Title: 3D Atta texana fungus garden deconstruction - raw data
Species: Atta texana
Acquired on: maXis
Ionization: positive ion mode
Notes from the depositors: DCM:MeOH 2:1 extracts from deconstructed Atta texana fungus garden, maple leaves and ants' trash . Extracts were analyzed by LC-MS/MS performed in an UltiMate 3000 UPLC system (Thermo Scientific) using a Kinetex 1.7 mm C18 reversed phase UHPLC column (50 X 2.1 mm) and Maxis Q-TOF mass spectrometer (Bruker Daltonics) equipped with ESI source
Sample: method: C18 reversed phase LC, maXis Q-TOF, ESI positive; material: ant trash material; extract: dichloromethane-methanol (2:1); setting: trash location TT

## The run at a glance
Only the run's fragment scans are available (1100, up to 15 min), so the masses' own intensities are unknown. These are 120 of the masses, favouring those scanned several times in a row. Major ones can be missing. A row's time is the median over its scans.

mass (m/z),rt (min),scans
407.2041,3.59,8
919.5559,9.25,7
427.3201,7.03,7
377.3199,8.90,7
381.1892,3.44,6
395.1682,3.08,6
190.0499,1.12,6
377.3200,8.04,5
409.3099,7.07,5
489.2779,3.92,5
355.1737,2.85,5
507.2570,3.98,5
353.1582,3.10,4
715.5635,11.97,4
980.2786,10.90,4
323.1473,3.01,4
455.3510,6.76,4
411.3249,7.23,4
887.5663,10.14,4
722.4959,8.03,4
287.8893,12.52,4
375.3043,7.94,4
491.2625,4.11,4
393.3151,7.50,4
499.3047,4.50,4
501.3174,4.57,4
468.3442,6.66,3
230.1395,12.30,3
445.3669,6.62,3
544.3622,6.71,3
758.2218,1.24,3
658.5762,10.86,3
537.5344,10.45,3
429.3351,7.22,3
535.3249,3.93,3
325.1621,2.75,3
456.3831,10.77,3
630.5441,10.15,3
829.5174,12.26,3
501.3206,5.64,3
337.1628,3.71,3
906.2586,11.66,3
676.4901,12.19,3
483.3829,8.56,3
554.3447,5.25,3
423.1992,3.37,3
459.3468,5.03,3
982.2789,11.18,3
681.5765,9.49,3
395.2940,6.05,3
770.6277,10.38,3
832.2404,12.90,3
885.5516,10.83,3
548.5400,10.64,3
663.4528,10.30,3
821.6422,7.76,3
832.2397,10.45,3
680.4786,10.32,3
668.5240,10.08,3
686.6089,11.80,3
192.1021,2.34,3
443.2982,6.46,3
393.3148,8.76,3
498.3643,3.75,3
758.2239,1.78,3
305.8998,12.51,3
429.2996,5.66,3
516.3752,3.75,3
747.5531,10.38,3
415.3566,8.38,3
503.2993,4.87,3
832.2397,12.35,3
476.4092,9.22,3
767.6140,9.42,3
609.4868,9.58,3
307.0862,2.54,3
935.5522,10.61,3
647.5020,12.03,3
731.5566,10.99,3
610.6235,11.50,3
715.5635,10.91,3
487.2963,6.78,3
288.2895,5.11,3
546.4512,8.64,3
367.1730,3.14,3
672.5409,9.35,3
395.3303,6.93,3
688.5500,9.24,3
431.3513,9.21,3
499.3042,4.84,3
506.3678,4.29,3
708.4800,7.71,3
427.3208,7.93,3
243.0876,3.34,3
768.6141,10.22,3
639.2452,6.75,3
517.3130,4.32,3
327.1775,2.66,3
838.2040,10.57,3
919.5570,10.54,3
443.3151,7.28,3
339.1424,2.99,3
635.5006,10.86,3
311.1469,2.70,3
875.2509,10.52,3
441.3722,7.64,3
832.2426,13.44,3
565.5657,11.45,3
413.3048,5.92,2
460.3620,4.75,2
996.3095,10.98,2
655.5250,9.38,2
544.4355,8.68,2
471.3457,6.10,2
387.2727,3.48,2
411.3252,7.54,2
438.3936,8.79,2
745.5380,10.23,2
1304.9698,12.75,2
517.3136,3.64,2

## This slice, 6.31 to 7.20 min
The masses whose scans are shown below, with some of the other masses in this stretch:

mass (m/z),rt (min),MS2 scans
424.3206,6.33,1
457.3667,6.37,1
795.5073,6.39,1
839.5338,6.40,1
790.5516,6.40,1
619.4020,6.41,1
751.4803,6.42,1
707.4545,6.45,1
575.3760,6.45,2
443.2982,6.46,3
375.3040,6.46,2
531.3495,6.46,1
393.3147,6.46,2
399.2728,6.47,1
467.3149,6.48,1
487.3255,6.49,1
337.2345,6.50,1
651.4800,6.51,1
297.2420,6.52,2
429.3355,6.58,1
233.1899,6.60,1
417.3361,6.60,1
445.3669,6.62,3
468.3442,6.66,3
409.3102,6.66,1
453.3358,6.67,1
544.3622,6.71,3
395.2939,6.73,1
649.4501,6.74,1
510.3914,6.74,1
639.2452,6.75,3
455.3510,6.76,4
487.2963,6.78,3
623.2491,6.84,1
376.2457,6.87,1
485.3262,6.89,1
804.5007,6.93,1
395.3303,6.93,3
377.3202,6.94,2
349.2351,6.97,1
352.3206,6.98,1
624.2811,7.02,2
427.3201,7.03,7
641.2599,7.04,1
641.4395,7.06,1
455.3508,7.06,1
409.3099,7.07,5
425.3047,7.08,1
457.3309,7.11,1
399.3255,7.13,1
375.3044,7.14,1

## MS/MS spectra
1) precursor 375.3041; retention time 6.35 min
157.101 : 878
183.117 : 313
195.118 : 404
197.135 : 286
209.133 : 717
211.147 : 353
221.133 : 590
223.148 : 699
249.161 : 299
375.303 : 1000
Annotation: Best ion formula, uncertain: C28H39+.
Fragment ions:
- 157.101: C12H13+
- 183.117: C14H15+ (C14H24 lost)
- 209.133: C16H17+ (C12H22 lost)
- 211.147: C16H19+ (C12H20 lost)
- 221.133: C17H17+ (C11H22 lost)
- 223.148: C17H19+ (C11H20 lost)
- 375.303: precursor

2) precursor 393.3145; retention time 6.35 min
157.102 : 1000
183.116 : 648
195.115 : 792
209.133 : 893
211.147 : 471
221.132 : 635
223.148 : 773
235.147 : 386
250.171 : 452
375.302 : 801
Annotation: Composition C28H41O+; not identified further.
Fragment ions:
- 157.102: C12H13+
- 183.116: C14H15+
- 209.133: C16H17+ (C12H24O lost)
- 211.147: C16H19+ (C12H22O lost)
- 221.132: C17H17+ (C11H24O lost)
- 223.148: C17H19+ (C11H22O lost)
- 235.147: C18H19+ (C10H22O lost)
- 250.171: C19H22+•

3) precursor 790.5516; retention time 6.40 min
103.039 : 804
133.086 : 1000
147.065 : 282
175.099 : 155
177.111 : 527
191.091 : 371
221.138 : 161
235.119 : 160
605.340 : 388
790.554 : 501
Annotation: Small ions: 103.039 C4H7O3+. No confident formula. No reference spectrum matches.

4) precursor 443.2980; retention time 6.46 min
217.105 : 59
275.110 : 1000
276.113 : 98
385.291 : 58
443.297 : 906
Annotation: Likely formula C22H44O7 ([M+Na]+, ion C22H44NaO7+).
Fragment ions:
- 217.105: C8H18NaO5+
- 275.110: C10H20NaO7+ (C12H24 lost)
- 385.291: C20H42NaO5+ (C2H2O2 lost)
- 443.297: precursor

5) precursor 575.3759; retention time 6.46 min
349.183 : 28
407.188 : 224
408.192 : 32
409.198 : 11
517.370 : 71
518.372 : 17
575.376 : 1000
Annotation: Likely formula C28H56O10 ([M+Na]+, ion C28H56NaO10+).
Fragment ions:
- 349.183: C14H30NaO8+
- 407.188: C16H32NaO10+ (C12H24 lost)
- 575.376: precursor
Structure candidates for C28H56O10 [M+Na]+, most likely first:
- CCCCCCCCCCCCOCCOCCOCCOCCOCCOCCOCCOCC(=O)O: 45%
- CCCCCCCCCCCCOC(=O)COCCOCCOCCOCCOCCOCCOCCO (in silico): 5%
- none of these: 50%

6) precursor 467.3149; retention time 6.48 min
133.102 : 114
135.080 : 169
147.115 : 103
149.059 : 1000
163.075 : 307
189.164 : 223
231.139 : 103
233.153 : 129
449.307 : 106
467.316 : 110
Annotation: Composition C30H43O4+; not identified further.
Fragment ions:
- 133.102: C10H13+
- 135.080: C9H11O+
- 149.059: C9H9O2+
- 163.075: C10H11O2+
- 189.164: C14H21+
- 233.153: C15H21O2+
- 449.307: C30H41O3+ (H2O lost)
- 467.316: precursor

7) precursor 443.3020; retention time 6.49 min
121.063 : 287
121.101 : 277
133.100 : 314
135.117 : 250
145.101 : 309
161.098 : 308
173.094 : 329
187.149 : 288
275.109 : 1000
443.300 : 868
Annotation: Small ions: 145.101 C11H13+, 135.117 C10H15+, 121.101 C9H13+. No confident formula. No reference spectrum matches.

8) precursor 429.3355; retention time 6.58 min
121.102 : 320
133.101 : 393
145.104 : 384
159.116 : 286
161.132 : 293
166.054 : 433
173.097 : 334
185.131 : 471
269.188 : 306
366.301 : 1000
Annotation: Small ions: 161.132 C12H17+, 159.116 C12H15+, 133.101 C10H13+, 121.102 C9H13+. No confident formula. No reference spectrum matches.

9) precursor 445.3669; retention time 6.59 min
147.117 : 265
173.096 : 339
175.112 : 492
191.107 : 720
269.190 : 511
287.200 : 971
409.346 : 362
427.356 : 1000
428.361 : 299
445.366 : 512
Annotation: Composition C29H49O3+; not identified further. Likely class: Steroids and steroid derivatives.
Fragment ions:
- 147.117: C11H15+
- 173.096: C12H13O+
- 175.112: C12H15O+
- 191.107: C12H15O2+
- 287.200: C19H27O2+ (C10H22O lost)
- 409.346: C29H45O+ (2 H2O lost)
- 427.356: C29H47O2+ (H2O lost)
- 445.366: precursor

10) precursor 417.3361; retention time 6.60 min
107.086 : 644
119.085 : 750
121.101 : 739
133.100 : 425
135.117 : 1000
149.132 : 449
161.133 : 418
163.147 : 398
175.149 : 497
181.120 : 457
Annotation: Composition C27H45O3+; not identified further.
Fragment ions:
- 107.086: C8H11+
- 119.085: C9H11+
- 121.101: C9H13+
- 133.100: C10H13+
- 135.117: C10H15+
- 149.132: C11H17+
- 161.133: C12H17+
- 163.147: C12H19+
- 175.149: C13H19+

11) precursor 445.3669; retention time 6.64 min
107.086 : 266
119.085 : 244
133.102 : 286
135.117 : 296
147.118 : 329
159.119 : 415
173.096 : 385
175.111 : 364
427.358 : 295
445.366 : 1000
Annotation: Best ion formula, uncertain: C29H49O3+.
Fragment ions:
- 107.086: C8H11+
- 119.085: C9H11+
- 133.102: C10H13+
- 135.117: C10H15+
- 173.096: C12H13O+
- 175.111: C12H15O+
- 427.358: C29H47O2+ (H2O lost)
- 445.366: precursor

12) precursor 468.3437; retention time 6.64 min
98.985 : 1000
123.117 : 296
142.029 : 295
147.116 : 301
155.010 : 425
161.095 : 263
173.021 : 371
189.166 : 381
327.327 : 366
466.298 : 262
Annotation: Best ion formula, uncertain: C23H51NO6P+. This scan alone may not settle the call.

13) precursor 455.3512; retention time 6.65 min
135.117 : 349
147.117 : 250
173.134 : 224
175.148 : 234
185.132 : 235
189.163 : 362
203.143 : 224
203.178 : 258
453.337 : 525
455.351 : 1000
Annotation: Likely formula C30H46O3 ([M+H]+, ion C30H47O3+).
Fragment ions:
- 135.117: C10H15+
- 147.117: C11H15+
- 175.148: C13H19+
- 185.132: C14H17+
- 189.163: C14H21+
- 203.143: C14H19O+
- 455.351: precursor
Structure candidates for C30H46O3 [M+H]+, most likely first:
- Betulonic acid, C=C(C)C1CCC2(C(=O)O)CCC3(C)C(CCC4C5(C)CCC(=O)C(C)(C)C5CCC43C)C12: 6%
- oleanonic acid, CC1(C)CCC2(C(=O)O)CCC3(C)C(=CCC4C5(C)CCC(=O)C(C)(C)C5CCC43C)C2C1: 4%
- 9(11)-Dehydroglycyrrhetic acid, CC1(C(=O)O)CCC2(C)CCC3(C)C(=CC=C4C5(C)CCC(O)C(C)(C)C5CCC43C)C2C1: 4%
- none of these: 86%

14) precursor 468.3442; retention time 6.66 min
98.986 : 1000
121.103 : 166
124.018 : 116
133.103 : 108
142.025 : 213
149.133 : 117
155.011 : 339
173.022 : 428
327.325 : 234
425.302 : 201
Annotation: Best ion formula, uncertain: C23H51NO6P+.

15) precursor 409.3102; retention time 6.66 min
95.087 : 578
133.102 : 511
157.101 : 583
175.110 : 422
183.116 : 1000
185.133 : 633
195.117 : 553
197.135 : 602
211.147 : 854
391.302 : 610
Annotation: Best ion formula, uncertain: C28H41O2+.

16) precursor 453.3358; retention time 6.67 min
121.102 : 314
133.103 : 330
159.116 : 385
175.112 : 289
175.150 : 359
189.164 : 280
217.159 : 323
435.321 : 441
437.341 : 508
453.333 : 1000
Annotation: Small ions: 159.116 C12H15+. No confident formula. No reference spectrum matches.

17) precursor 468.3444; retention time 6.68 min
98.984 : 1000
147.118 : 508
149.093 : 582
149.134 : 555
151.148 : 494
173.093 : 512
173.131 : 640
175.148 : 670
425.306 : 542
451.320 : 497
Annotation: Best ion formula, uncertain: C23H51NO6P+. This scan alone may not settle the call.

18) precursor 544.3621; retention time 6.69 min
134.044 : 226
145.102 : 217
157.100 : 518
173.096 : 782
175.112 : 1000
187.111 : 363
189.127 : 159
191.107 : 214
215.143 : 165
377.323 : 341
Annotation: Best ion formula, uncertain: C32H50NO6+. This scan alone may not settle the call.

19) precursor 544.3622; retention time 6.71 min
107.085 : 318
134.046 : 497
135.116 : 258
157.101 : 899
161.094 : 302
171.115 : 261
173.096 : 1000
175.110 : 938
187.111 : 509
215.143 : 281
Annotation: Best ion formula, uncertain: C32H50NO6+. This scan alone may not settle the call.

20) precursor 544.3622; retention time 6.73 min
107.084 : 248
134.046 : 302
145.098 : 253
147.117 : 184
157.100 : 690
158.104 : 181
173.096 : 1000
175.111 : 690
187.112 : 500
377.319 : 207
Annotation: Best ion formula, uncertain: C32H50NO6+. This scan alone may not settle the call.
Fragment ions:
- 147.117: C11H15+
- 173.096: C12H13O+
- 175.111: C12H15O+
- 187.112: C13H15O+
- 377.319: C28H41+ (C4H9NO6 lost)

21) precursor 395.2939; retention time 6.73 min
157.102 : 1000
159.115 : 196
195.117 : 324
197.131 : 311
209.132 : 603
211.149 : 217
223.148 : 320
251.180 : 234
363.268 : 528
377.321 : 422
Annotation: Best ion formula, uncertain: C27H39O2+.
Fragment ions:
- 157.102: C12H13+
- 195.117: C15H15+
- 197.131: C15H17+ (C12H22O2 lost)
- 209.132: C16H17+ (C11H22O2 lost)
- 211.149: C16H19+ (C11H20O2 lost)
- 223.148: C17H19+ (C10H20O2 lost)
- 251.180: C19H23+ (C8H16O2 lost)
- 363.268: C26H35O+ (CH4O lost)

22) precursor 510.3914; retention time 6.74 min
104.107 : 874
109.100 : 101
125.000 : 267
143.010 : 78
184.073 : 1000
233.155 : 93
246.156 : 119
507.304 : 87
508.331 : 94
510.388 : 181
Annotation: A weak lead: LPC O-18:0, C26H56NO6P, [M+H]+.
Fragment ions:
- 104.107: C5H14NO+
- 125.000: C2H6O4P+
- 143.010: C2H8O5P+
- 184.073: C5H15NO4P+
- 510.388: precursor

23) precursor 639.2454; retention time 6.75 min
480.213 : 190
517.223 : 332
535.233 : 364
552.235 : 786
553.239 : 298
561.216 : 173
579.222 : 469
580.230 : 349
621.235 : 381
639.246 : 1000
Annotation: Likely formula C35H34N4O8 ([M+H]+, ion C35H35N4O8+).
Fragment ions:
- 480.213: C26H30N3O6+ (C9H5NO2 lost)
- 561.216: C33H29N4O5+ (C2H6O3 lost)
- 579.222: C33H31N4O6+ (C2H4O2 lost)
- 621.235: C35H33N4O7+ (H2O lost)
- 639.246: precursor

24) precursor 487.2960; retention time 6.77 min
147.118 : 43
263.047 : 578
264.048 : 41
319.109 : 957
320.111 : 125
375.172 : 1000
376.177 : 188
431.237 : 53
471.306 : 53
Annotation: Tentatively CC(C)(C)c1cc2c(c(C(C)(C)C)c1)OP(=O)(O)Oc1c(cc(C(C)(C)C)cc1C(C)(C)C)C2 (C29H43O4P, [M+H]+).
Fragment ions:
- 263.047: C13H12O4P+
- 319.109: C17H20O4P+ (C12H24 lost)
- 375.172: C21H28O4P+ (C8H16 lost)
Structure candidates for C29H43O4P [M+H]+, most likely first:
- CC(C)(C)c1cc2c(c(C(C)(C)C)c1)OP(=O)(O)Oc1c(cc(C(C)(C)C)cc1C(C)(C)C)C2: 56%
- none of these: 44%

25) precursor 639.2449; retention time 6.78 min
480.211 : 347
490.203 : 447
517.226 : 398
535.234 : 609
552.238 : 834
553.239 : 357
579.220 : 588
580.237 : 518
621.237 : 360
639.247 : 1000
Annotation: Likely formula C35H34N4O8 ([M+H]+, ion C35H35N4O8+).
Fragment ions:
- 480.211: C26H30N3O6+ (C9H5NO2 lost)
- 490.203: C32H28NO4+ (C3H7N3O4 lost)
- 517.226: C34H31NO4+•
- 552.238: C34H34NO6+ (CHN3O2 lost)
- 579.220: C33H31N4O6+ (C2H4O2 lost)
- 621.237: C35H33N4O7+ (H2O lost)
- 639.247: precursor

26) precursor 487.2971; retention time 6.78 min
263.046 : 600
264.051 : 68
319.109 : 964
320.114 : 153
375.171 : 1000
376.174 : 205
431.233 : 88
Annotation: Tentatively CC(C)(C)c1cc2c(c(C(C)(C)C)c1)OP(=O)(O)Oc1c(cc(C(C)(C)C)cc1C(C)(C)C)C2 (C29H43O4P, [M+H]+).
Fragment ions:
- 263.046: C13H12O4P+
- 319.109: C17H20O4P+ (C12H24 lost)
- 375.171: C21H28O4P+ (C8H16 lost)
- 431.233: C25H36O4P+ (C4H8 lost)
Structure candidates for C29H43O4P [M+H]+, most likely first:
- CC(C)(C)c1cc2c(c(C(C)(C)C)c1)OP(=O)(O)Oc1c(cc(C(C)(C)C)cc1C(C)(C)C)C2: 57%
- none of these: 43%

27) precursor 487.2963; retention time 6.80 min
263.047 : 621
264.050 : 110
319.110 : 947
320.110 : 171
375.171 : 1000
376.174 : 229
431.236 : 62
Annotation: Tentatively CC(C)(C)c1cc2c(c(C(C)(C)C)c1)OP(=O)(O)Oc1c(cc(C(C)(C)C)cc1C(C)(C)C)C2 (C29H43O4P, [M+H]+).
Fragment ions:
- 263.047: C13H12O4P+
- 319.110: C17H20O4P+ (C12H24 lost)
- 375.171: C21H28O4P+ (C8H16 lost)
- 431.236: C25H36O4P+ (C4H8 lost)
Structure candidates for C29H43O4P [M+H]+, most likely first:
- CC(C)(C)c1cc2c(c(C(C)(C)C)c1)OP(=O)(O)Oc1c(cc(C(C)(C)C)cc1C(C)(C)C)C2: 51%
- CC(C)(C)c1ccc2c(C(C)(C)C)c1Cc1c(C(C)(C)C)ccc(c1C(C)(C)C)OP(=O)(O)O2: 4%
- COP1(=O)Oc2c(cc(C(C)(C)C)cc2C(C)(C)C)-c2cc(C(C)(C)C)cc(C(C)(C)C)c2O1: 4%
- CC(C)(C)c1cc2c(c(C(C)(C)C)c1)Cc1c(cc(C(C)(C)C)cc1C(C)(C)C)OP(=O)(O)O2: 4%
- none of these: 37%

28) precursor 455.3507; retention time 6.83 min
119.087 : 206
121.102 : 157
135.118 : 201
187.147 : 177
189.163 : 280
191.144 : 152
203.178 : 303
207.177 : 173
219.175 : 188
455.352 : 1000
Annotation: Composition C30H47O3+; not identified further.
Fragment ions:
- 121.102: C9H13+
- 189.163: C14H21+
- 191.144: C13H19O+
- 203.178: C15H23+
- 219.175: C15H23O+
- 455.352: precursor

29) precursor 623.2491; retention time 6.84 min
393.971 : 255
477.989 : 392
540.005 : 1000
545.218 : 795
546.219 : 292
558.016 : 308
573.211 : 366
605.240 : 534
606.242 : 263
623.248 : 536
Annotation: Likely formula C35H34N4O7 ([M+H]+, ion C35H35N4O7+).

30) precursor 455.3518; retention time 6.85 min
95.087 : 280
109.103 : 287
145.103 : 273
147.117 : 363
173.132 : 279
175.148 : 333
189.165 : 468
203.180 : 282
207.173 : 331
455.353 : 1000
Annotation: Composition C30H47O3+; not identified further. This scan alone may not settle the call.

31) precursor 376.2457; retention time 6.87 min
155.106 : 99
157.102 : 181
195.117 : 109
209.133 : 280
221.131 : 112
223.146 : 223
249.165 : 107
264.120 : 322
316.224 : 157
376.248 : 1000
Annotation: Best ion formula, uncertain: C20H35NNaO4+. This scan alone may not settle the call.

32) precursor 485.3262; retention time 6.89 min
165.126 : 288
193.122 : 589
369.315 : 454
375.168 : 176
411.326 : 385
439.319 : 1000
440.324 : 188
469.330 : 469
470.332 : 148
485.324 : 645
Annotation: Likely formula C30H44O5 ([M+H]+, ion C30H45O5+).
Fragment ions:
- 193.122: C12H17O2+
- 369.315: C26H41O+ (C4H4O4 lost)
- 411.326: C28H43O2+ (C2H2O3 lost)
- 439.319: C29H43O3+ (CH2O2 lost)
- 485.324: precursor
Structure candidates for C30H44O5 [M+H]+, most likely first:
- CC1(C(=O)O)CCC2(C)CCC3(C)C(=CC(=O)C4C5(C)CCCC(C)(C(=O)O)C5CCC43C)C2C1: 10%
- C=C(C)C1CCC2(C(=O)O)CCC3(C)C(CCC4C5(C)CC(=O)OC(=O)C(C)(C)C5CCC43C)C12: 6%
- none of these: 84%

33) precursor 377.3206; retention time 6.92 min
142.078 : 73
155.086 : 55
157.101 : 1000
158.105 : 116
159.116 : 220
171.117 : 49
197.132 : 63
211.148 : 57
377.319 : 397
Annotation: Best ion formula, uncertain: C28H41+.
Fragment ions:
- 155.086: C12H11+
- 157.101: C12H13+
- 159.116: C12H15+
- 171.117: C13H15+
- 197.132: C15H17+ (C13H24 lost)
- 211.148: C16H19+ (C12H22 lost)
- 377.319: precursor

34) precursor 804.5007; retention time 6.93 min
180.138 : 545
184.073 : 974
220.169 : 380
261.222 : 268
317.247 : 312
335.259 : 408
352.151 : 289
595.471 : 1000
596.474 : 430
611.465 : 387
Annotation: No confident formula. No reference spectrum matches.

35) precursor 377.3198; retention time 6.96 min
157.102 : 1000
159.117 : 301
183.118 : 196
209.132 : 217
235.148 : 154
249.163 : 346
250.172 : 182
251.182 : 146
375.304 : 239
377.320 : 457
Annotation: Best ion formula, uncertain: C28H41+. This scan alone may not settle the call.
Fragment ions:
- 157.102: C12H13+
- 159.117: C12H15+
- 209.132: C16H17+ (C12H24 lost)
- 235.148: C18H19+ (C10H22 lost)
- 249.163: C19H21+ (C9H20 lost)
- 250.172: C19H22+•
- 377.320: precursor

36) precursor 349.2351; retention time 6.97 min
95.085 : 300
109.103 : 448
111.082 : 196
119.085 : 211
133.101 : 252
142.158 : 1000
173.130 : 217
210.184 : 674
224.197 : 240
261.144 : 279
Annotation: Small ions: 133.101 C10H13+, 119.085 C9H11+, 95.085 C7H11+. No confident formula. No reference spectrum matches.

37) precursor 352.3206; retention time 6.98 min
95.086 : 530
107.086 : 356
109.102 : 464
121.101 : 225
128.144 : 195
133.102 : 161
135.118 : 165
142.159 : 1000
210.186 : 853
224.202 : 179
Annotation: Composition C22H42NO2+; not identified further. This scan alone may not settle the call.
Fragment ions:
- 95.086: C7H11+
- 107.086: C8H11+
- 109.102: C8H13+
- 121.101: C9H13+
- 133.102: C10H13+
- 135.118: C10H15+
- 210.186: C13H24NO+ (C9H18O lost)

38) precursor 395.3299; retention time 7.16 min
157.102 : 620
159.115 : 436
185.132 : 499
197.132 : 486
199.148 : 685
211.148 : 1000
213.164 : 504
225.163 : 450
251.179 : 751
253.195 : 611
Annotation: Composition C28H43O+; not identified further.
Fragment ions:
- 157.102: C12H13+
- 185.132: C14H17+
- 197.132: C15H17+ (C13H26O lost)
- 199.148: C15H19+ (C13H24O lost)
- 211.148: C16H19+ (C12H24O lost)
- 213.164: C16H21+ (C12H22O lost)
- 225.163: C17H21+ (C11H22O lost)
- 251.179: C19H23+ (C9H20O lost)
- 253.195: C19H25+ (C9H18O lost)
Structure candidates, most likely first:
- Cerevisterol, CC(C)C(C)C=CC(C)C1CCC2C3=CC(O)C4(O)CC(O)CCC4(C)C3CCC21C as [M+H-2H2O]+: 16%
- ergosta-5,7,22,24(28)-tetraen-3beta-ol, C=C(C=CC(C)C1CCC2C3=CC=C4CC(O)CCC4(C)C3CCC21C)C(C)C as [M+H]+: 14%
- 2beta,3beta,12alpha-trihydroxyergosta-7,22-diene, CC(C)C(C)C=CC(C)C1CCC2C3=CCC4CC(O)C(O)CC4(C)C3CC(O)C21C as [M+H-2H2O]+: 6%
- none of these: 64%

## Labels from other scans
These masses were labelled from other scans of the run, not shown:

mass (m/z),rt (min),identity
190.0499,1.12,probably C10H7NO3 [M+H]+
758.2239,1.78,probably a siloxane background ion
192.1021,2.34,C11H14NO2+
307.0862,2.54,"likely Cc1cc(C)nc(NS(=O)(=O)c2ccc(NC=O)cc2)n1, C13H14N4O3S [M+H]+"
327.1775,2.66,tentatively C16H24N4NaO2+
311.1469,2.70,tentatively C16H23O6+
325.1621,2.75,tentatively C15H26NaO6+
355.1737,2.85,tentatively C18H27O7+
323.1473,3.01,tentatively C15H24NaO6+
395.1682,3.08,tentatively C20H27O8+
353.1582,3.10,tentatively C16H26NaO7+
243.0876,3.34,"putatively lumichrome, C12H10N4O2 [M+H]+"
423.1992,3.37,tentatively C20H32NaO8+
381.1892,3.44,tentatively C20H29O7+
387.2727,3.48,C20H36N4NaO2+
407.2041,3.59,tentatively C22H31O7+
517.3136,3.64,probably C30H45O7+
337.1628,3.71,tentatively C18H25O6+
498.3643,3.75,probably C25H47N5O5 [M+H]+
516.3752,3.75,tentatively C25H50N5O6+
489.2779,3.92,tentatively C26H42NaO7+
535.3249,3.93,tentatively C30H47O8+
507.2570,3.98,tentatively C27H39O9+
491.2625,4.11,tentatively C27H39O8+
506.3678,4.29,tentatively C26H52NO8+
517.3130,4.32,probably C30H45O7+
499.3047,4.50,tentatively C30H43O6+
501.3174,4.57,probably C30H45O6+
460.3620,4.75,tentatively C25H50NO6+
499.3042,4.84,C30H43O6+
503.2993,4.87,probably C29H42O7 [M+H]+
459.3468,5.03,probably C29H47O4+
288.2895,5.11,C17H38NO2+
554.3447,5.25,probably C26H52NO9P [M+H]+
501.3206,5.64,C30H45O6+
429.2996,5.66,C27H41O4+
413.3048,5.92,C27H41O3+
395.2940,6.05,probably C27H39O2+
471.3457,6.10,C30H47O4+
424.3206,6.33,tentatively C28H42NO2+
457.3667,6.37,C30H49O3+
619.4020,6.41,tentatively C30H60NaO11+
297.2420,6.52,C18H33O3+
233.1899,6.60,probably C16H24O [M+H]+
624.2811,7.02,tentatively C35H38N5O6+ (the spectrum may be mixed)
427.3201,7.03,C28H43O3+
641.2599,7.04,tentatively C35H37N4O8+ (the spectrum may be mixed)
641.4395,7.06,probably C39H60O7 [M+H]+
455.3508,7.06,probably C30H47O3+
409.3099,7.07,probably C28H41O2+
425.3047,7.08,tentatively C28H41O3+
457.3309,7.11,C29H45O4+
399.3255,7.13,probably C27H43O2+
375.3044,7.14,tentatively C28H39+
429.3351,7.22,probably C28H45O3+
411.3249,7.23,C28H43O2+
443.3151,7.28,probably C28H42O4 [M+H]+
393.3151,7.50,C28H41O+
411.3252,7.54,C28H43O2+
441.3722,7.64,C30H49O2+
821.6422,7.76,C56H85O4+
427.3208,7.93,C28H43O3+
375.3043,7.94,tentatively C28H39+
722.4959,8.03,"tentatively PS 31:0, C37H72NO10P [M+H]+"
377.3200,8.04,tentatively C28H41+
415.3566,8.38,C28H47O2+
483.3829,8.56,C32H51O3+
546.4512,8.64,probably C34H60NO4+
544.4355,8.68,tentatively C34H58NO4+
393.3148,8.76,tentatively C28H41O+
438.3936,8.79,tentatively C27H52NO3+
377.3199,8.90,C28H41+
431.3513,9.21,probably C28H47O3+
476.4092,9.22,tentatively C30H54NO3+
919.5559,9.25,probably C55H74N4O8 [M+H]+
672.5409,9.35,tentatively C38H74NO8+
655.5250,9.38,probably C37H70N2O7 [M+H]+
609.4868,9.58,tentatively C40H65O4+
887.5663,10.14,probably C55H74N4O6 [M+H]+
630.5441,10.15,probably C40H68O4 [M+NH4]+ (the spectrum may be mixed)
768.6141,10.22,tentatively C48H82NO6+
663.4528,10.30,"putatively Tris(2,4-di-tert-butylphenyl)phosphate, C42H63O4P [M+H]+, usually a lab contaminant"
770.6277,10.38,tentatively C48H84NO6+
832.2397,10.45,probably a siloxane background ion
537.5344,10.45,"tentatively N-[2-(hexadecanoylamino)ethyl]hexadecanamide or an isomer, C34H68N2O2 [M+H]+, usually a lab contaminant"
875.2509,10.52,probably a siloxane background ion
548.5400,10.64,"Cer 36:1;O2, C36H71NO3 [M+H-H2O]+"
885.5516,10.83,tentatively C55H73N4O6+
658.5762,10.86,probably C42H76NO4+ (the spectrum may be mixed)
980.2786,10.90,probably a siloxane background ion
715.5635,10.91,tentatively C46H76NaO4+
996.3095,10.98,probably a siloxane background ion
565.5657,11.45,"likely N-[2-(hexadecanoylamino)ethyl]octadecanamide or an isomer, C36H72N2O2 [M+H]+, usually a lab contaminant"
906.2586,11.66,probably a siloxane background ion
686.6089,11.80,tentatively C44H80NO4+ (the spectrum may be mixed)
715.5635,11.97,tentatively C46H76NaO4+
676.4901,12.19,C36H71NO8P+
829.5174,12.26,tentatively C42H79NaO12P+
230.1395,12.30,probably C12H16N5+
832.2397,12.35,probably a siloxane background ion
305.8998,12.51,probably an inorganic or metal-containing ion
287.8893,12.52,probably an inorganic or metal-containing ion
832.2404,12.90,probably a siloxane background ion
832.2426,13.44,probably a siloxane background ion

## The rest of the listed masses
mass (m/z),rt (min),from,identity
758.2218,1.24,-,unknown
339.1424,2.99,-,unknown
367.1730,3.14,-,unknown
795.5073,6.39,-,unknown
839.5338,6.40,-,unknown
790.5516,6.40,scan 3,unknown
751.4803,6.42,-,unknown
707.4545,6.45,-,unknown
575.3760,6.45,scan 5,probably C28H56O10 [M+Na]+
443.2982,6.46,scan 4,probably C22H44O7 [M+Na]+
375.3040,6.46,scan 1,tentatively C28H39+
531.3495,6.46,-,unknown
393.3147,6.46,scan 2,C28H41O+
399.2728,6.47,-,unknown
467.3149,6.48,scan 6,C30H43O4+
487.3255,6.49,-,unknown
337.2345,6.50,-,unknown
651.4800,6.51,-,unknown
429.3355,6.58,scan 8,unknown
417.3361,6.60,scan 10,C27H45O3+
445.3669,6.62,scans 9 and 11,C29H49O3+
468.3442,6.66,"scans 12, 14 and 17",tentatively C23H51NO6P+
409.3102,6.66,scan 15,tentatively C28H41O2+
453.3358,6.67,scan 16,unknown
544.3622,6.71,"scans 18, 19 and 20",tentatively C32H50NO6+
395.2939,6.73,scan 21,tentatively C27H39O2+
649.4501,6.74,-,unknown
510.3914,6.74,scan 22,"tentatively LPC O-18:0, C26H56NO6P [M+H]+"
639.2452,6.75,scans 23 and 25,probably C35H34N4O8 [M+H]+
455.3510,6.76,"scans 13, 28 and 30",probably C30H46O3 [M+H]+
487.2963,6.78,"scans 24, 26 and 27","tentatively CC(C)(C)c1cc2c(c(C(C)(C)C)c1)OP(=O)(O)Oc1c(cc(C(C)(C)C)cc1C(C)(C)C)C2, C29H43O4P [M+H]+, usually a lab contaminant"
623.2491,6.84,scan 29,probably C35H34N4O7 [M+H]+
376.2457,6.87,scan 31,tentatively C20H35NNaO4+
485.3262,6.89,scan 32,probably C30H44O5 [M+H]+
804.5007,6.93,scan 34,unknown
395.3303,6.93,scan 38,C28H43O+
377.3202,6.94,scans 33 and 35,tentatively C28H41+
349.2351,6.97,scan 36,unknown
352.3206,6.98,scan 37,probably C22H42NO2+
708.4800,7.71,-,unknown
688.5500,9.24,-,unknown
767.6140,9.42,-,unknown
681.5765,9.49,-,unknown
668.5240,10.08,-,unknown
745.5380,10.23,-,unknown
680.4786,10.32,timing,"probably [M+NH4]+ of the molecule that gives 663.4528 (putatively Tris(2,4-di-tert-butylphenyl)phosphate), usually a lab contaminant"
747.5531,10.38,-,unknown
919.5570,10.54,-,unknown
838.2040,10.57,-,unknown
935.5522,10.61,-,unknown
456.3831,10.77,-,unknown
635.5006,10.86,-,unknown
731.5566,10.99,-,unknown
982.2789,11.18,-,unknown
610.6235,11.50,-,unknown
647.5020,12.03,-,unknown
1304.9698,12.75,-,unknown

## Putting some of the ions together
- At 10.30 min, 2 masses probably come from one molecule, putatively Tris(2,4-di-tert-butylphenyl)phosphate (C42H63O4P), usually a lab contaminant: 663.4528 [M+H]+ and 680.4786 [M+NH4]+.